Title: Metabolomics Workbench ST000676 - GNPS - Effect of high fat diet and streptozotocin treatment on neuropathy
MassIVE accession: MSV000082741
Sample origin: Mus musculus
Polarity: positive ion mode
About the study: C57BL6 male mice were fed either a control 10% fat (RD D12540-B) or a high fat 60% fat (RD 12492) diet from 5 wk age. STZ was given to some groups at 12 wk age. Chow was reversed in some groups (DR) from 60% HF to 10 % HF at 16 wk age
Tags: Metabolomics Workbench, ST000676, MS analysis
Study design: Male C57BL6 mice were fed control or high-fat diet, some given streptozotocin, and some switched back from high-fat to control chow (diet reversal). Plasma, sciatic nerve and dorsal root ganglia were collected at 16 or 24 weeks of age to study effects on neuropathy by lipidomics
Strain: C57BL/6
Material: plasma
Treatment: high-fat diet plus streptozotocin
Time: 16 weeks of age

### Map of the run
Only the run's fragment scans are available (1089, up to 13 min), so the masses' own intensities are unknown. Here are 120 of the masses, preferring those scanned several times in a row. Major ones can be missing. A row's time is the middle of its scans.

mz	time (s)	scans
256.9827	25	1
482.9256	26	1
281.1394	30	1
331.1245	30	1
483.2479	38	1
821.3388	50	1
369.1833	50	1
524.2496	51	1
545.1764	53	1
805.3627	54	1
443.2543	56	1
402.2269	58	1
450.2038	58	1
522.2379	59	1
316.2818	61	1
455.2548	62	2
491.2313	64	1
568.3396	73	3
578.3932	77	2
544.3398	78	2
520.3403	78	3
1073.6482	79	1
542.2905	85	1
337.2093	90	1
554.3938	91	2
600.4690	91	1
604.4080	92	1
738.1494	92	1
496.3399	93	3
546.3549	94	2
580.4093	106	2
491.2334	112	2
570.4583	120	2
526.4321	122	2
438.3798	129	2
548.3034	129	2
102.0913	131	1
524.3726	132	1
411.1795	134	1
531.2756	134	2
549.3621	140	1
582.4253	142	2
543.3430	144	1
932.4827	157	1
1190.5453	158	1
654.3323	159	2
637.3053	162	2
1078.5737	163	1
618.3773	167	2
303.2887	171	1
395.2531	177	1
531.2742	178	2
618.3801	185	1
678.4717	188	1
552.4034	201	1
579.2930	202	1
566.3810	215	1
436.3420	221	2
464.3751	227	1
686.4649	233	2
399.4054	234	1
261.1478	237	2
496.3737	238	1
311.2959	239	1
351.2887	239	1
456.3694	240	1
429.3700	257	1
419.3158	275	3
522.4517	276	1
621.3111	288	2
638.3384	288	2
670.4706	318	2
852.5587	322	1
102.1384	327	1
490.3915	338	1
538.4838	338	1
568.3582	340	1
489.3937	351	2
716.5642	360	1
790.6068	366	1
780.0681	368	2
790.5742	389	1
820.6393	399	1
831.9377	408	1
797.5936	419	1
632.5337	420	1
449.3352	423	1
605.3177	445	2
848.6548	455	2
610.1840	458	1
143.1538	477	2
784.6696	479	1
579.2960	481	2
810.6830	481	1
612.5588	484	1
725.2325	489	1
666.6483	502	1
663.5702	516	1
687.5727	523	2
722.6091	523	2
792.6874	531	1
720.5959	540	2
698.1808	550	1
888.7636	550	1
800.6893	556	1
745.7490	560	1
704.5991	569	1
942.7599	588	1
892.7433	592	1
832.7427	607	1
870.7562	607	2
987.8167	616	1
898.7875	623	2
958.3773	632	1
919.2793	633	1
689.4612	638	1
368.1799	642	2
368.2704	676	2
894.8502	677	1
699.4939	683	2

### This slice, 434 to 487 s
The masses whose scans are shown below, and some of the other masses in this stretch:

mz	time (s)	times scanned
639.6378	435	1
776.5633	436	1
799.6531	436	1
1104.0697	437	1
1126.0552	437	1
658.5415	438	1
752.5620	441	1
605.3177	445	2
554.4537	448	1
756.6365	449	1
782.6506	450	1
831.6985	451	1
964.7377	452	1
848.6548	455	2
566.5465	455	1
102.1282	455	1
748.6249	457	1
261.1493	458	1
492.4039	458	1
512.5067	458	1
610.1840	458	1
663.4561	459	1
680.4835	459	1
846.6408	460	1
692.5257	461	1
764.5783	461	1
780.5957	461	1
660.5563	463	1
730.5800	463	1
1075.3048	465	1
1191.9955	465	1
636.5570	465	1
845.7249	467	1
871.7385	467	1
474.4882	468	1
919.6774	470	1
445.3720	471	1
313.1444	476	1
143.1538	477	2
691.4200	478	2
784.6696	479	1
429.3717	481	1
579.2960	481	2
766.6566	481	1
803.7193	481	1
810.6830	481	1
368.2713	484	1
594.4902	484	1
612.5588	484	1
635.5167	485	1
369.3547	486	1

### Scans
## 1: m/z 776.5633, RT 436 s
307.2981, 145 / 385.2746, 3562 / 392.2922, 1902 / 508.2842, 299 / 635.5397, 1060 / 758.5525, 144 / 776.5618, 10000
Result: Tentatively the lipid PE O-40:7 (C45H78NO7P, [M+H]+). Estimated probability 0.51.
Annotated peaks:
  307.2981 C21H39O+
  385.2746 C25H37O3+
  508.2842 C27H43NO6P+
  635.5397 C43H71O3+
  758.5525 C45H77NO6P+
  776.5618 precursor

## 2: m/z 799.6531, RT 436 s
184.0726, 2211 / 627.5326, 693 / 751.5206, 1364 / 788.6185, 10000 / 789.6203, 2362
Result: Ion formula probably C46H88NO9+. The selected precursor is its M+1 isotope peak.

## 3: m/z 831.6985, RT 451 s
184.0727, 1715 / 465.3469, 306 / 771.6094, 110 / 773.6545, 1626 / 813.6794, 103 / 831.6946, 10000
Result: Tentatively the lipid SM 42:1;O3 (C47H95N2O7P, [M+H]+). A better scan would help confirm this. Estimated probability 0.70.
Annotated peaks:
  184.0727 C5H15NO4P+
  465.3469 C23H50N2O5P+
  773.6545 C44H90N2O6P+
  813.6794 C47H94N2O6P+
  831.6946 precursor

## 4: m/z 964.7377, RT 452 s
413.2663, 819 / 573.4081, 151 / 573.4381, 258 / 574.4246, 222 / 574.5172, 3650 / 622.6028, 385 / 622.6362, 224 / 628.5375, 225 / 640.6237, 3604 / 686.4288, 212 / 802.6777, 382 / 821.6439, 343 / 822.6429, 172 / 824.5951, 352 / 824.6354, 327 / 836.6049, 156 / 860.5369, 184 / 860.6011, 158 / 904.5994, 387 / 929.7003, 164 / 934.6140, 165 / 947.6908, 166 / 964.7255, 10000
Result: Precursor loses C6H10O5 to 802.6777, C12H20O10 to 640.6237. Formula: undetermined. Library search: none.

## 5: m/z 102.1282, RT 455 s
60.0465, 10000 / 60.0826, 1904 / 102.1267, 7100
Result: Ion formula probably C6H16N+. Much of the strong signal is not assigned to this ion.

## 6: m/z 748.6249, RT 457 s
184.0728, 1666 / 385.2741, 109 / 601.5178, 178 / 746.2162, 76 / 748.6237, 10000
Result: Level 3: PC O-34:0 | C42H86NO7P | [M+H]+. Sum composition; the individual chains are not resolved.
Annotated peaks:
  184.0728 C5H15NO4P+
  601.5178 C39H69O4+
  748.6237 precursor

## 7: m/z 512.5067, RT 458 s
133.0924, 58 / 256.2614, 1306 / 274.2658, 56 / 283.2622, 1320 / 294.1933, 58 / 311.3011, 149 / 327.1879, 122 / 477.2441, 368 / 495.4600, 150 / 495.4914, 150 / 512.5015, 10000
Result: The ion is C32H66NO3+. A better scan would help confirm this. Estimated probability 0.95.
Annotated peaks:
  256.2614 C16H34NO+
  283.2622 C18H35O2+
  512.5015 precursor

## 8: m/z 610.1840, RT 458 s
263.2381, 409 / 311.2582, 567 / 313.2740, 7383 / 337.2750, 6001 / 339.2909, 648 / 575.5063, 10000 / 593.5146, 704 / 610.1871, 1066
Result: Likely siloxane background ion. A better scan would help confirm this. Estimated probability 0.93.

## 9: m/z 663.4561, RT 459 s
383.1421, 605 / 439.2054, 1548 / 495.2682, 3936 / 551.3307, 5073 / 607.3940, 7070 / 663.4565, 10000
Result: Tris(2,4-di-tert-butylphenyl)phosphate, C42H63O4P, [M+H]+, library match (level 2). SMILES CC(C)(C)c1ccc(OP(=O)(Oc2ccc(C(C)(C)C)cc2C(C)(C)C)Oc2ccc(C(C)(C)C)cc2C(C)(C)C)c(C(C)(C)C)c1.
Annotated peaks:
  383.1421 C22H24O4P+
  439.2054 C26H32O4P+
  495.2682 C30H40O4P+
  551.3307 C34H48O4P+
  607.3940 C38H56O4P+
  663.4565 precursor

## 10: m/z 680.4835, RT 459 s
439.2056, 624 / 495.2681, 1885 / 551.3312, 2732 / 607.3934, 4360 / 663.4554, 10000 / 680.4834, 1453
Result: Comes out with scan 9, and the two masses fit one molecule, C42H63O4P, as [M+H]+ there and [M+NH4]+ here. [M+NH4]+ of C42H63O4P; best candidate, uncertain: Tris(2,4-di-tert-butylphenyl)phosphate, CC(C)(C)c1ccc(OP(=O)(Oc2ccc(C(C)(C)C)cc2C(C)(C)C)Oc2ccc(C(C)(C)C)cc2C(C)(C)C)c(C(C)(C)C)c1. Estimated probability 0.61.
Ranked candidates for C42H63O4P [M+NH4]+:
  Tris(2,4-di-tert-butylphenyl)phosphate, CC(C)(C)c1ccc(OP(=O)(Oc2ccc(C(C)(C)C)cc2C(C)(C)C)Oc2ccc(C(C)(C)C)cc2C(C)(C)C)c(C(C)(C)C)c1: 0.61
  tris(3,5-ditert-butylphenyl) phosphate, CC(C)(C)c1cc(OP(=O)(Oc2cc(C(C)(C)C)cc(C(C)(C)C)c2)Oc2cc(C(C)(C)C)cc(C(C)(C)C)c2)cc(C(C)(C)C)c1: 0.04
  none of these: 0.35
Annotated peaks:
  439.2056 C26H32O4P+
  495.2681 C30H40O4P+
  551.3312 C34H48O4P+
  607.3934 C38H56O4P+
  663.4554 C42H64O4P+
  680.4834 precursor

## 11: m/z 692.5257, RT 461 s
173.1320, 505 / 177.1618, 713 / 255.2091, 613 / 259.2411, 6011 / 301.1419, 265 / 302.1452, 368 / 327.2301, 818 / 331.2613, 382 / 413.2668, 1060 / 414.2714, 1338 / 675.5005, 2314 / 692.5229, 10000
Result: Precursor loses NH3 to 675.5005. Formula candidates: C37H75NO8P+ 0.67. Under C37H75NO8P+: assigned product ions: 675.5005 C37H72O8P+, 413.2668 C19H42O7P+, 331.2613 C22H35O2+, 259.2411 C19H31+, 255.2091 C19H27+, 173.1320 C13H17+. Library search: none.

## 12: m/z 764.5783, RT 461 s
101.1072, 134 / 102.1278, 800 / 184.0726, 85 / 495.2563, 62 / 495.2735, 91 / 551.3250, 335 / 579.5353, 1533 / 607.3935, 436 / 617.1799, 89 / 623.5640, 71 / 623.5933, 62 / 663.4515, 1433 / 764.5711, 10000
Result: Small ions: 102.1278 C6H16N+, 101.1072 C5H13N2+. Formula: undetermined. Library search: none.

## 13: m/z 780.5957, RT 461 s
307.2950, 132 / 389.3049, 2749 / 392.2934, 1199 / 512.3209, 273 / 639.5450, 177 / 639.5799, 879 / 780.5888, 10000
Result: Likely formula C45H82NO7P ([M+H]+, ion C45H83NO7P+). Estimated probability 0.95. Class: Glycerophospholipids.
Annotated peaks:
  389.3049 C25H41O3+
  639.5450 C39H76O4P+
  780.5888 precursor

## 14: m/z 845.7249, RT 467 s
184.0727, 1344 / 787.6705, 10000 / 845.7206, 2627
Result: Likely the lipid HexCer 42:1;O3 (C48H93NO9, [M+NH4]+). A better scan would help confirm this. Estimated probability 0.81.

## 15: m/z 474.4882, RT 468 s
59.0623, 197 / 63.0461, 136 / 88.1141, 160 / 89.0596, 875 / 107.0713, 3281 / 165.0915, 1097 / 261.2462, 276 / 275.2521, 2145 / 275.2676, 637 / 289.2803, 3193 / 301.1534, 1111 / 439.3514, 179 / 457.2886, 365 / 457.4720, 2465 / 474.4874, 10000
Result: Likely formula C29H60O3 ([M+NH4]+, ion C29H64NO3+).

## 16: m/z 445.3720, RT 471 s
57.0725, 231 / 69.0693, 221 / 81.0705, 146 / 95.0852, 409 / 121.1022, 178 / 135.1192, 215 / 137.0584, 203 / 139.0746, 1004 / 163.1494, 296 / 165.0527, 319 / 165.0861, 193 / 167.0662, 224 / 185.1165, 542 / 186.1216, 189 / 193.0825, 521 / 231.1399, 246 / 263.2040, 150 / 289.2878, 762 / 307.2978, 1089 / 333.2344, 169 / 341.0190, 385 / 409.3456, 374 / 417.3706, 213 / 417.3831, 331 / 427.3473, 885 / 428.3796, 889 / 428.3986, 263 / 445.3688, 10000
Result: Ion formula probably C29H49O3+. A better scan would help confirm this.

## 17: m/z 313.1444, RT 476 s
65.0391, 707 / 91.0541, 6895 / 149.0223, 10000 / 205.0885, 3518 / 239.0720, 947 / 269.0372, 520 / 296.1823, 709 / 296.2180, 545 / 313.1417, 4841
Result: [M+H]+ of C19H20O4; probably Benzyl butyl phthalate, CCCCOC(=O)c1ccccc1C(=O)OCc1ccccc1 or a near isomer. A better scan would help confirm this. Estimated probability 0.80.
Annotated peaks:
  65.0391 C5H5+
  91.0541 C7H7+
  149.0223 C8H5O3+
  239.0720 C15H11O3+
  313.1417 precursor

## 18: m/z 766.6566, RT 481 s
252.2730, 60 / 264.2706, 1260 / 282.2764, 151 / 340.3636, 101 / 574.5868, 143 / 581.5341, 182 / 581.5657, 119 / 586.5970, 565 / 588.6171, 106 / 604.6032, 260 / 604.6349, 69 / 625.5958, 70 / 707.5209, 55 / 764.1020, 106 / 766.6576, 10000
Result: The ion is C46H88NO7+. A better scan would help confirm this.

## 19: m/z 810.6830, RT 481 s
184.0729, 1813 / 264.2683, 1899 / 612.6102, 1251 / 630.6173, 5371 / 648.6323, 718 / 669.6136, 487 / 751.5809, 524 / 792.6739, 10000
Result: Tentatively the lipid HexCer 42:2;O2 (C48H91NO8, [M+H]+). Estimated probability 0.55.
Annotated peaks:
  264.2683 C18H34N+
  612.6102 C42H78NO+
  630.6173 C42H80NO2+
  648.6323 C42H82NO3+
  669.6136 C45H81O3+
  792.6739 C48H90NO7+

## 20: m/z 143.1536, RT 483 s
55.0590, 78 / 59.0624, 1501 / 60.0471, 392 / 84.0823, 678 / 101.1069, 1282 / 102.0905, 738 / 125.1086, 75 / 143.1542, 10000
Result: Precursor loses C3H6 to 101.1069. Small ions: 101.1069 C5H13N2+. Formula: undetermined. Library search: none.

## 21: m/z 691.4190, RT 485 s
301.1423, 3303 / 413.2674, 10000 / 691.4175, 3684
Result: Ion formula probably C40H60NaO8+. A better scan would help confirm this. Estimated probability 0.90.

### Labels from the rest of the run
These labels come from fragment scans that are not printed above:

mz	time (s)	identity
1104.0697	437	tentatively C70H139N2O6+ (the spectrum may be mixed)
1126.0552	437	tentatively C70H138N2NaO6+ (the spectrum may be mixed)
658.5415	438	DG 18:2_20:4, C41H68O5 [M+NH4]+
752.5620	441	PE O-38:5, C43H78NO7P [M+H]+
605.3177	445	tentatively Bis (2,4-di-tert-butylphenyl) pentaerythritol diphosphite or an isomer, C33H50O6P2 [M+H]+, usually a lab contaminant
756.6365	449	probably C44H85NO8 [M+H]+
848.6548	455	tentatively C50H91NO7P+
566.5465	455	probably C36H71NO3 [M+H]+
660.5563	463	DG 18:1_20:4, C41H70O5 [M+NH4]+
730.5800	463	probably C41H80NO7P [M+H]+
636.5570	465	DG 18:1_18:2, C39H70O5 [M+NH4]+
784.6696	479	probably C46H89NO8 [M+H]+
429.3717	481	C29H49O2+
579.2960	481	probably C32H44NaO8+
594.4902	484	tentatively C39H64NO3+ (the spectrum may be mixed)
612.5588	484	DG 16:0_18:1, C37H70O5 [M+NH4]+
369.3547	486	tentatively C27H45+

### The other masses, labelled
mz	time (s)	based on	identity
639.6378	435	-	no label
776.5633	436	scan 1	tentatively PE O-40:7, C45H78NO7P [M+H]+
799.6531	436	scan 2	perhaps an isotope peak of C46H88NO9+
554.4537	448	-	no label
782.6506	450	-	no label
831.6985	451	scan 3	tentatively SM 42:1;O3, C47H95N2O7P [M+H]+
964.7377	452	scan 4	no label
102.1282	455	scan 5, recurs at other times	tentatively C6H16N+ (the spectrum may be mixed) (perhaps background, or a peak's tail)
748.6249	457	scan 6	PC O-34:0, C42H86NO7P [M+H]+
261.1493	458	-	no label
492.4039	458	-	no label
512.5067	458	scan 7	probably C32H66NO3+
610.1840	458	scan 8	probably a siloxane background ion
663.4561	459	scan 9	putatively Tris(2,4-di-tert-butylphenyl)phosphate, C42H63O4P [M+H]+, usually a lab contaminant
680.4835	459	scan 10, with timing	probably [M+NH4]+ of the molecule that gives 663.4561 (putatively Tris(2,4-di-tert-butylphenyl)phosphate), usually a lab contaminant
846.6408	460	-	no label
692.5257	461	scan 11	no label
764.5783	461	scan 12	no label
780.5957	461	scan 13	probably C45H82NO7P [M+H]+
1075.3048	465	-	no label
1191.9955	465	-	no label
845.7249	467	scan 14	likely HexCer 42:1;O3, C48H93NO9 [M+NH4]+
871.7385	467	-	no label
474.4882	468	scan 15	probably C29H60O3 [M+NH4]+
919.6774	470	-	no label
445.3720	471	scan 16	tentatively C29H49O3+
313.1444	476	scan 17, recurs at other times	likely Benzyl butyl phthalate or an isomer, C19H20O4 [M+H]+, usually a lab contaminant (perhaps background, or a peak's tail)
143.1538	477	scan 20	no label
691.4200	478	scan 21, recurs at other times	tentatively C40H60NaO8+ (perhaps background, or a peak's tail)
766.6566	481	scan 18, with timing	probably [M+H-H2O]+ of the molecule that gives 784.6696 (C46H89NO8)
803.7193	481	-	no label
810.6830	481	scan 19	tentatively HexCer 42:2;O2, C48H91NO8 [M+H]+
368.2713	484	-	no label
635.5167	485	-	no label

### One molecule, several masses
- At 459 s, 2 masses probably come from one molecule, putatively Tris(2,4-di-tert-butylphenyl)phosphate (C42H63O4P), usually a lab contaminant: 663.4561 [M+H]+ and 680.4835 [M+NH4]+.
- At 479 s, 2 masses probably come from one molecule, C46H89NO8: 784.6696 [M+H]+ and 766.6566 [M+H-H2O]+.